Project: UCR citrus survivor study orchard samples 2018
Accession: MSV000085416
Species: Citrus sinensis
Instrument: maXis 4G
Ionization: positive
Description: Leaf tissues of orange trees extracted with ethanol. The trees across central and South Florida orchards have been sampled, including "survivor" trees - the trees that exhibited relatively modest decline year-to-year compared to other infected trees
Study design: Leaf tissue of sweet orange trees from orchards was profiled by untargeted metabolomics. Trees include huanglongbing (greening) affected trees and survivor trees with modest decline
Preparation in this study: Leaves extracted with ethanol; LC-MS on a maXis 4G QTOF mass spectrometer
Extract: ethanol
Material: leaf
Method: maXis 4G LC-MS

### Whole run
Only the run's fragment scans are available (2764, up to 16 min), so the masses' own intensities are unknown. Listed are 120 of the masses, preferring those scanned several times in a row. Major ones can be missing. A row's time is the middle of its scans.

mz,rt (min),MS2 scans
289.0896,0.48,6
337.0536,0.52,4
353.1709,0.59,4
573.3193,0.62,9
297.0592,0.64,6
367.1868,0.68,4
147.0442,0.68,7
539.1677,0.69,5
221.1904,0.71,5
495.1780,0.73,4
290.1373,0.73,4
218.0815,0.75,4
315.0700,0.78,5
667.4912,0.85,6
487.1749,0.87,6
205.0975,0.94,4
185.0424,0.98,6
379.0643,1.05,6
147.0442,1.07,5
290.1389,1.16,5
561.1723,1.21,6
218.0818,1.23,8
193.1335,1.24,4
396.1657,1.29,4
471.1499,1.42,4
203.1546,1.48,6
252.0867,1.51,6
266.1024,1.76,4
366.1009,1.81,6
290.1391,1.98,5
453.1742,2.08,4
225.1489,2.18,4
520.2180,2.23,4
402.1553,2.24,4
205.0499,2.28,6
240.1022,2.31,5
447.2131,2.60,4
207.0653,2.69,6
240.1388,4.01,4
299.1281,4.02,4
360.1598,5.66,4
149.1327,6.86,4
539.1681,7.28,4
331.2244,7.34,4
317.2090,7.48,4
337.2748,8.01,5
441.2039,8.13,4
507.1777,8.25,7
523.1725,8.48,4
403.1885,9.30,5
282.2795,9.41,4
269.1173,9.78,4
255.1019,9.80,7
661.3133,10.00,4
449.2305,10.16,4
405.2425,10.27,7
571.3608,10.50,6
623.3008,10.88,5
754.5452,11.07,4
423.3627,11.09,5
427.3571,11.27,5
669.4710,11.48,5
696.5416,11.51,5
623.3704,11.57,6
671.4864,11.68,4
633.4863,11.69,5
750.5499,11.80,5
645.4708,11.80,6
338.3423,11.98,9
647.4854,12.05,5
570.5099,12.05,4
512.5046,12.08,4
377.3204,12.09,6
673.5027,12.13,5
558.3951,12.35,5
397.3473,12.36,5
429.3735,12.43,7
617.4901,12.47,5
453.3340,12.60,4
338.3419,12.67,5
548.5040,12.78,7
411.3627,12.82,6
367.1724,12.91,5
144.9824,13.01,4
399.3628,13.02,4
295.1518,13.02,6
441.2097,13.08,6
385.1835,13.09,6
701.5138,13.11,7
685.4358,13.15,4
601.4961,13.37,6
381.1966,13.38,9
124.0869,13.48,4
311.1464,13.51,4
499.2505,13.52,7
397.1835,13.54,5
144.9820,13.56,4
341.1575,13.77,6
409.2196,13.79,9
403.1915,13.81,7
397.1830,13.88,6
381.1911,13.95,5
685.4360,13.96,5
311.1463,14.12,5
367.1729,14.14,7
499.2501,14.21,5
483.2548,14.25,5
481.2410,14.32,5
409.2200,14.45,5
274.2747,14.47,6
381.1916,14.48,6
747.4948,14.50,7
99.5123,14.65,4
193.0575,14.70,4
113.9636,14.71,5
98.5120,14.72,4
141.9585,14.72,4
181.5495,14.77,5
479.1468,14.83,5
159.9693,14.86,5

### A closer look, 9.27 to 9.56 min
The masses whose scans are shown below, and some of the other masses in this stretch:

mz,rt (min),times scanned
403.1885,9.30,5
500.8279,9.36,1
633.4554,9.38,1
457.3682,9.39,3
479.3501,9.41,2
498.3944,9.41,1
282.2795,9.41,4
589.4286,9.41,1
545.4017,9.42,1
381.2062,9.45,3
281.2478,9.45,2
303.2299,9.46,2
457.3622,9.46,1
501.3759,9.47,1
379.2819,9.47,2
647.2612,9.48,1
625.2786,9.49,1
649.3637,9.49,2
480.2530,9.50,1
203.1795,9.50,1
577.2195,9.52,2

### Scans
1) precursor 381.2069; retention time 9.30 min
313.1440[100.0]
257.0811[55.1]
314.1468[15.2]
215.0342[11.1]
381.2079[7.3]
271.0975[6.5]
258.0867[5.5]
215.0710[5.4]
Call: C24H29O4+; most likely C24H28O4 as [M+H]+. No structure assigned. Likely class: Coumarins and derivatives.
Chance of each structure for C24H28O4 [M+H]+:
- Ponfolin, C=CC(C)(C)Oc1c2c(c(C(C)(C)C=C)c3oc(=O)ccc13)OC(C)(C)C=C2 (0.48)
- Clausarin, C=CC(C)(C)c1cc2c(O)c3c(c(C(C)(C)C=C)c2oc1=O)OC(C)(C)C=C3 (0.06)
- none of these (0.46)
Fragment ions:
- 215.0342 C12H7O4+
- 215.0710 C13H11O3+
- 257.0811 C15H13O4+
- 271.0975 C16H15O4+
- 313.1440 C19H21O4+ (loss of C5H8)
- 381.2079 C24H29O4+ (precursor)

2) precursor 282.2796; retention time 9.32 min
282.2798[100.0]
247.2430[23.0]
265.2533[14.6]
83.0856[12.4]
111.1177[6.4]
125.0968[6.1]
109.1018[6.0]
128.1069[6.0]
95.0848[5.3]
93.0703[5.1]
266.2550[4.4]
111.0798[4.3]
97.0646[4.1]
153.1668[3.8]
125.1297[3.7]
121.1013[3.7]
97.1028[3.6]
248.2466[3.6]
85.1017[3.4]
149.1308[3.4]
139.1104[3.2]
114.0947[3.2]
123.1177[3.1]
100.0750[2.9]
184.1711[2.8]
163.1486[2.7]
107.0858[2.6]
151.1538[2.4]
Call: A weak lead: FA 18:1 amide, C18H35NO, [M+H]+.
Fragment ions:
- 83.0856 C6H11+
- 85.1017 C6H13+
- 93.0703 C7H9+
- 95.0848 C7H11+
- 97.0646 C6H9O+
- 100.0750 C5H10NO+
- 107.0858 C8H11+
- 109.1018 C8H13+
- 111.0798 C7H11O+
- 111.1177 C8H15+
- 121.1013 C9H13+
- 125.0968 C8H13O+
- 128.1069 C7H14NO+
- 247.2430 C18H31+ (loss of H2O + NH3)
- 265.2533 C18H33O+ (loss of NH3)
- 282.2798 C18H36NO+ (precursor)

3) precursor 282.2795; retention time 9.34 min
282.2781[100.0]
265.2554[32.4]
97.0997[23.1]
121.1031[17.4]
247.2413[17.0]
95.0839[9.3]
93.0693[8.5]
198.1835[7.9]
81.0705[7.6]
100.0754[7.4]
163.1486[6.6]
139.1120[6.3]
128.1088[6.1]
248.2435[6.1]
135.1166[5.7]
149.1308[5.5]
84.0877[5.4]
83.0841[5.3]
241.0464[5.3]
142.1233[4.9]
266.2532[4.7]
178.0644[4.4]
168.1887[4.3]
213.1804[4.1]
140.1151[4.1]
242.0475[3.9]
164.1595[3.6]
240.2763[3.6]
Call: Ion formula C18H36NO+; adduct and structure open.

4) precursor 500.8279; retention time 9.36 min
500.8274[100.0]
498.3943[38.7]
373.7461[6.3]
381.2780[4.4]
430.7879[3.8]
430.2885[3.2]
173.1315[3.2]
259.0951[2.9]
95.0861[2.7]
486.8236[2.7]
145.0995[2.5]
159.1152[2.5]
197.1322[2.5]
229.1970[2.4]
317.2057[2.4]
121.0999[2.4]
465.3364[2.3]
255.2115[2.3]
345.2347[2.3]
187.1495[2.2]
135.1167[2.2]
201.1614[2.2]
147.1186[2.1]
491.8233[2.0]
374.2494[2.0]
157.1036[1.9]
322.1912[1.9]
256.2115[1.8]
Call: Fragments with one fitting formula: 173.1315 C13H17+, 135.1167 C10H15+, 95.0861 C7H11+. No confident formula. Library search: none.

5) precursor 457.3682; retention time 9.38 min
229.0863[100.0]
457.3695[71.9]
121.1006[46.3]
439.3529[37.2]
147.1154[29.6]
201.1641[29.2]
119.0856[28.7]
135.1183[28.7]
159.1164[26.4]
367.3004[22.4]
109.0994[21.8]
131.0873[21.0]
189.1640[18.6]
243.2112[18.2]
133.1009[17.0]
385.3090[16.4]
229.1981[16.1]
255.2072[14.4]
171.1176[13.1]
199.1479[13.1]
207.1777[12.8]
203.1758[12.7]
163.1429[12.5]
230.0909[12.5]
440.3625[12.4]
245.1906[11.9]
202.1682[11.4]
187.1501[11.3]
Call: Ion formula C30H49O3+; adduct and structure open.

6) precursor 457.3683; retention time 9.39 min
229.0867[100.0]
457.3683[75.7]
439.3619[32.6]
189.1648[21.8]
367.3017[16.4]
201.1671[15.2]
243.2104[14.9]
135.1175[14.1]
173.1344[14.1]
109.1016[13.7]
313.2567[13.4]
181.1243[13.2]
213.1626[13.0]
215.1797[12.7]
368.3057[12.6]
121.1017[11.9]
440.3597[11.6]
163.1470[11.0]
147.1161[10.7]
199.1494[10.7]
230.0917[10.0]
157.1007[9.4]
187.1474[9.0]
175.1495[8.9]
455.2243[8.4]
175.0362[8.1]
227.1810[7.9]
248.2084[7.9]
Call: Ion formula C30H49O3+; adduct and structure open.

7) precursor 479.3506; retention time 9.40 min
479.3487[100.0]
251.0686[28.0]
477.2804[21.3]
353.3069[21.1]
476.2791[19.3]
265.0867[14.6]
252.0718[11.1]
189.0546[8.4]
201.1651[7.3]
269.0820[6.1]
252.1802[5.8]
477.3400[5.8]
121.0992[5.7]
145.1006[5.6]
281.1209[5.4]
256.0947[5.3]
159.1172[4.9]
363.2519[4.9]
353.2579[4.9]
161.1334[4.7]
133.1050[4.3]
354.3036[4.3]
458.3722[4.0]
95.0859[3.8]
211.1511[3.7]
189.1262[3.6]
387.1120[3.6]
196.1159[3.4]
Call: Best ion formula, uncertain: C30H48NaO3+. This scan alone may not settle the call.

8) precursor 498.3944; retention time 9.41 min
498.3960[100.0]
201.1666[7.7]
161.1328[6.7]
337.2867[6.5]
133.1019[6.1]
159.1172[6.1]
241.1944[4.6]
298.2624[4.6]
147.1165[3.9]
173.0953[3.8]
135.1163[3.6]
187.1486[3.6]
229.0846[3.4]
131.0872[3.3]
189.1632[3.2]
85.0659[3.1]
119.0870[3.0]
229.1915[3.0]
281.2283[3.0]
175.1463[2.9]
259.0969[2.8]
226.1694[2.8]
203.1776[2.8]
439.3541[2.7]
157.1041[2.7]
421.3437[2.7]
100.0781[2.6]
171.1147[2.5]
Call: Best ion formula, uncertain: C32H52NO3+.

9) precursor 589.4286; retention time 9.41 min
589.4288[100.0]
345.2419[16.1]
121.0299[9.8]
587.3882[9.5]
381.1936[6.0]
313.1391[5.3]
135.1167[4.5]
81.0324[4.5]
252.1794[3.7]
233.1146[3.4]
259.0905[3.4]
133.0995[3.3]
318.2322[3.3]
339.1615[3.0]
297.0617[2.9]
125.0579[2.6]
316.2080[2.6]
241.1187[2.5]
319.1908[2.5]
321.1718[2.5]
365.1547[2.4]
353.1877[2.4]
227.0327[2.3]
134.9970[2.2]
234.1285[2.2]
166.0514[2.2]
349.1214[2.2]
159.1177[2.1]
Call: Best ion formula, uncertain: C30H62NaO9+. Another ion of the same compound would help confirm this.

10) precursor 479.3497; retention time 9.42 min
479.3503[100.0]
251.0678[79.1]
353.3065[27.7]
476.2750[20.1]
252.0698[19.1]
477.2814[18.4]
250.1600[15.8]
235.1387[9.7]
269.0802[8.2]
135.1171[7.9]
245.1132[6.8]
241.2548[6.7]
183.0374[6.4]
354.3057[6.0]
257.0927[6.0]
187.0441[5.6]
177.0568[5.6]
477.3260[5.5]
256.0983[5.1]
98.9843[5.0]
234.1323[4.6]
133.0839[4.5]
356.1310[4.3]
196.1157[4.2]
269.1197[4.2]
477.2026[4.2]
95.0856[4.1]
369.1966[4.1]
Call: Best ion formula, uncertain: C30H48NaO3+.

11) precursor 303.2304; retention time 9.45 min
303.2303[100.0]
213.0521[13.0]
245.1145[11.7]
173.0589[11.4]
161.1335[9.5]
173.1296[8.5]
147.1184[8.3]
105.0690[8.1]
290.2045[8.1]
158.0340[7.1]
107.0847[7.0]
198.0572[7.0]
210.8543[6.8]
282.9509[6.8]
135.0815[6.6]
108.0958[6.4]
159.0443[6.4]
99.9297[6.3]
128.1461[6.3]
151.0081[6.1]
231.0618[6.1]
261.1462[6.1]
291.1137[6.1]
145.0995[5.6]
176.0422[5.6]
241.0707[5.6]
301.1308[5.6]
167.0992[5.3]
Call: Best ion formula, uncertain: C18H32NaO2+. Another ion of the same compound would help confirm this.

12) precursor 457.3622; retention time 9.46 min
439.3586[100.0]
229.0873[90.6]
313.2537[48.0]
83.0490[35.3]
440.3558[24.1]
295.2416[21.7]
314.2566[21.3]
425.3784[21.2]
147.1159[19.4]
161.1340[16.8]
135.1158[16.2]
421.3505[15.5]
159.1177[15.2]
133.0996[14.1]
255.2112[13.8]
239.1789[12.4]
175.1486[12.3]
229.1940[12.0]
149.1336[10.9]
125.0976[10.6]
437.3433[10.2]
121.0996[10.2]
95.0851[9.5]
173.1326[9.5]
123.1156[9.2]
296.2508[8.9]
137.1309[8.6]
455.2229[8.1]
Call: Fragments with one fitting formula: 173.1326 C13H17+, 95.0851 C7H11+, 83.0490 C5H7O+. No confident formula. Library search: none.

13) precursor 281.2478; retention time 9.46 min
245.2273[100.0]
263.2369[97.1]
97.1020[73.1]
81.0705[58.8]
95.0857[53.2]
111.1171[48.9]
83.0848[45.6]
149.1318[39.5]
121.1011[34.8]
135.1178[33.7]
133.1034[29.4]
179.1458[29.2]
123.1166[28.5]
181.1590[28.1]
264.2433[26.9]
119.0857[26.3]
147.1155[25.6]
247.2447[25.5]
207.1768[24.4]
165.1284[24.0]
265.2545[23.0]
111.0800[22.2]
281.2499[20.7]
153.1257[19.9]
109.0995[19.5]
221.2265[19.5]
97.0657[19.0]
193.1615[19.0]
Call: C18H33O2+; most likely C18H32O2 as [M+H]+. No structure assigned. Likely class: Fatty Acyls.
Fragment ions:
- 81.0705 C6H9+
- 83.0848 C6H11+
- 95.0857 C7H11+
- 97.0657 C6H9O+
- 97.1020 C7H13+
- 111.0800 C7H11O+
- 111.1171 C8H15+
- 119.0857 C9H11+
- 121.1011 C9H13+
- 123.1166 C9H15+
- 149.1318 C11H17+
- 181.1590 C12H21O+
- 221.2265 C16H29+ (loss of C2H4O2)
- 245.2273 C18H29+ (loss of 2 H2O)
- 263.2369 C18H31O+ (loss of H2O)
- 281.2499 C18H33O2+ (precursor)

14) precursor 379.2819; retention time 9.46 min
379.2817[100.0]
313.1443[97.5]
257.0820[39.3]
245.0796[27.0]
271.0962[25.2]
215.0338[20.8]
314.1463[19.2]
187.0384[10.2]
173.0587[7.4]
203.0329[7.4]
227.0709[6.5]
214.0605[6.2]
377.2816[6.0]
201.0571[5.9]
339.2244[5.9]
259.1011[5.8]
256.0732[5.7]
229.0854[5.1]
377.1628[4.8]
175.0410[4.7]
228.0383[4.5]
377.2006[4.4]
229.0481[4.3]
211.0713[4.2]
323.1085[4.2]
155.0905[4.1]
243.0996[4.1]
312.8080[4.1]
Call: Ion formula C21H40NaO4+; adduct and structure open. Another ion of the same compound would help confirm this. Much of the strong signal is not assigned to this ion.

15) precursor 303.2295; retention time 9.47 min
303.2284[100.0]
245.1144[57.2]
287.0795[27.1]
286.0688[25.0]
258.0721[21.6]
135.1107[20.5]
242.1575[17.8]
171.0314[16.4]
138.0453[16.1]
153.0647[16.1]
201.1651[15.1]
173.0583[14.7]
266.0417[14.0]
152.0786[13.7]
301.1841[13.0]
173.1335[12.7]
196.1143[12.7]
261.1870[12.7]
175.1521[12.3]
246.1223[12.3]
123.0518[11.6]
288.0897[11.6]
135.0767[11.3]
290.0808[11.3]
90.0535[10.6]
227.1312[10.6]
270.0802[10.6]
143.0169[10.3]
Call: Elutes with scan 13, and together they fit one molecule, C18H32O2, as [M+H]+ there and [M+Na]+ here. The ion is then C18H32NaO2+.

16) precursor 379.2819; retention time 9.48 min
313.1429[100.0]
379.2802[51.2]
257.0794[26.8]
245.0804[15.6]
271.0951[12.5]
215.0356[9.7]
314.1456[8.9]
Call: Ion formula C21H40NaO4+; adduct and structure open. Another ion of the same compound would help confirm this. Much of the strong signal is not assigned to this ion.

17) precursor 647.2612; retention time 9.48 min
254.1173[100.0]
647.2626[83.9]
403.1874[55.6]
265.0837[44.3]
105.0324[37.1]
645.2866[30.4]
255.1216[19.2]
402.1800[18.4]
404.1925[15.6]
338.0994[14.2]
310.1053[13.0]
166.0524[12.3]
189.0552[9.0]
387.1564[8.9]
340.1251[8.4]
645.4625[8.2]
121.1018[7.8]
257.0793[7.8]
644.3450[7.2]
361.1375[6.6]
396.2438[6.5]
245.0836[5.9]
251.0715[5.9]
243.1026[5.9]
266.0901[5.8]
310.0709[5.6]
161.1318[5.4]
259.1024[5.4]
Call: Ion formula C38H40NaO8+; adduct and structure open. This scan alone may not settle the call.

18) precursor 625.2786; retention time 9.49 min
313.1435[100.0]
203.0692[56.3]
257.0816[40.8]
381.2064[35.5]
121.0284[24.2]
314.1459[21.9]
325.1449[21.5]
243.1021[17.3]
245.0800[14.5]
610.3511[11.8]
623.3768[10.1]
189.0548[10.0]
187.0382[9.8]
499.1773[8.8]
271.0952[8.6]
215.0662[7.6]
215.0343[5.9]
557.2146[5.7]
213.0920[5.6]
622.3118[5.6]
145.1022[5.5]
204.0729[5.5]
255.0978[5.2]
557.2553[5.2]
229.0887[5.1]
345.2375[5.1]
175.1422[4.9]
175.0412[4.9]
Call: Ion formula C38H41O8+; adduct and structure open. Likely class: Coumarins and derivatives.
Fragment ions:
- 121.0284 C7H5O2+
- 187.0382 C11H7O3+
- 189.0548 C11H9O3+
- 203.0692 C12H11O3+
- 215.0343 C12H7O4+
- 243.1021 C15H15O3+
- 245.0800 C14H13O4+
- 257.0816 C15H13O4+
- 271.0952 C16H15O4+
- 313.1435 C19H21O4+
- 381.2064 C24H29O4+
- 557.2146 C33H33O8+ (loss of C5H8)
- 557.2553 C34H37O7+ (loss of C4H4O)

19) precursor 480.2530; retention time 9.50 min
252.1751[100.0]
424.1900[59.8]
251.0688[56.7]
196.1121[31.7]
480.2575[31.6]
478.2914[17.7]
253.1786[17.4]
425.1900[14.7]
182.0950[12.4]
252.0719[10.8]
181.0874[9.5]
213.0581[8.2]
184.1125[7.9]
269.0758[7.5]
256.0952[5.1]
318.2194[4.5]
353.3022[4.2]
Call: Precursor loses C4H8 to 424.1900. Ranked ion formulas (unconfirmed): C24H38N3O5S+ 0.25. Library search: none.

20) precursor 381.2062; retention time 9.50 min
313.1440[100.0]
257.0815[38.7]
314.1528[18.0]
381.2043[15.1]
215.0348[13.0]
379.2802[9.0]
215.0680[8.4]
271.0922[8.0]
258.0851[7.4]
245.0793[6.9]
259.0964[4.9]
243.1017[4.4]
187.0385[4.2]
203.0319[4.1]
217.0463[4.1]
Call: C24H29O4+; most likely C24H28O4 as [M+H]+. No structure assigned. Likely class: Coumarins and derivatives.
Chance of each structure for C24H28O4 [M+H]+:
- Ponfolin, C=CC(C)(C)Oc1c2c(c(C(C)(C)C=C)c3oc(=O)ccc13)OC(C)(C)C=C2 (0.48)
- Clausarin, C=CC(C)(C)c1cc2c(O)c3c(c(C(C)(C)C=C)c2oc1=O)OC(C)(C)C=C3 (0.06)
- none of these (0.46)
Fragment ions:
- 187.0385 C11H7O3+
- 243.1017 C15H15O3+
- 257.0815 C15H13O4+
- 259.0964 C15H15O4+
- 313.1440 C19H21O4+ (loss of C5H8)
- 381.2043 C24H29O4+ (precursor)

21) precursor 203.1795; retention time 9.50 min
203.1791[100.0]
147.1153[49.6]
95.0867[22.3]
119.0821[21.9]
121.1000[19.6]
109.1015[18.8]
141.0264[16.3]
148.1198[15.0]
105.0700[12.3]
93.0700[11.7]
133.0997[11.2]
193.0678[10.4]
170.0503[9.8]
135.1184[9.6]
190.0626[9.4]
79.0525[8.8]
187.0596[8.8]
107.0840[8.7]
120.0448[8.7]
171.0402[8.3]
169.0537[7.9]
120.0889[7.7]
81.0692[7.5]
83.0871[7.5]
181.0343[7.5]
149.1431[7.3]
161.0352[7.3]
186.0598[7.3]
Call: Ion formula C15H23+; adduct and structure open.

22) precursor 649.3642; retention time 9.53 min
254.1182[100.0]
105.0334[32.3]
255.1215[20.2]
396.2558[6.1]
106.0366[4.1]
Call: Ranked ion formulas (unconfirmed): C41H49N2O5+ 0.14. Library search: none.

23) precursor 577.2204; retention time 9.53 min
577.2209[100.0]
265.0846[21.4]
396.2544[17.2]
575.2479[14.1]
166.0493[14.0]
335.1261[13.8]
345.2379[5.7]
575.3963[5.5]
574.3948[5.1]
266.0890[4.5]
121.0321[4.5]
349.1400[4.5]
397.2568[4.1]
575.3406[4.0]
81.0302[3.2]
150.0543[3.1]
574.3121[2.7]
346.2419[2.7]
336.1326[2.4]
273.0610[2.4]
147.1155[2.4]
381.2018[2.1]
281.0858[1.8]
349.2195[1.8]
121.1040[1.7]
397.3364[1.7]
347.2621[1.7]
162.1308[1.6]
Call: Ion formula C34H34NaO7+; adduct and structure open. This scan alone may not settle the call.

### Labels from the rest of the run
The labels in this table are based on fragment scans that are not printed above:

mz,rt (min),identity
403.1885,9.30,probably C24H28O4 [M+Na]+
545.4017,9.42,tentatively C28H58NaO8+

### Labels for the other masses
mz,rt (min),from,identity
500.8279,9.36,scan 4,unlabelled
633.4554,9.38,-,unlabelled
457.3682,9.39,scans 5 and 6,probably C30H49O3+
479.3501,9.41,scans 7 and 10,tentatively C30H48NaO3+
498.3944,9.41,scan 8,tentatively C32H52NO3+
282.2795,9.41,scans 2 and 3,"tentatively FA 18:1 amide, C18H35NO [M+H]+, usually a lab contaminant"
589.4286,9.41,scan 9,tentatively C30H62NaO9+
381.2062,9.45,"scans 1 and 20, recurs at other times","probably C24H28O4 [M+H]+ (perhaps background, or a peak's tail)"
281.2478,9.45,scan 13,probably C18H32O2 [M+H]+
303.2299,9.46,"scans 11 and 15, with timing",probably [M+Na]+ of the molecule that gives 281.2478 (C18H32O2)
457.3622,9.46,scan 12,unlabelled
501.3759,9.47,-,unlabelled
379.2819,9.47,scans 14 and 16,probably C21H40NaO4+ (the spectrum may be mixed)
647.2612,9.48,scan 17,probably C38H40NaO8+
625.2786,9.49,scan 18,C38H41O8+
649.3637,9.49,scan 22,unlabelled
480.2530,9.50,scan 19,unlabelled
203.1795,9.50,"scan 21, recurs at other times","probably C15H23+ (perhaps background, or a peak's tail)"
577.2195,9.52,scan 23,probably C34H34NaO7+

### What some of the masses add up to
- At 9.45 min, 2 masses probably come from one molecule, C18H32O2: 281.2478 [M+H]+ and 303.2299 [M+Na]+.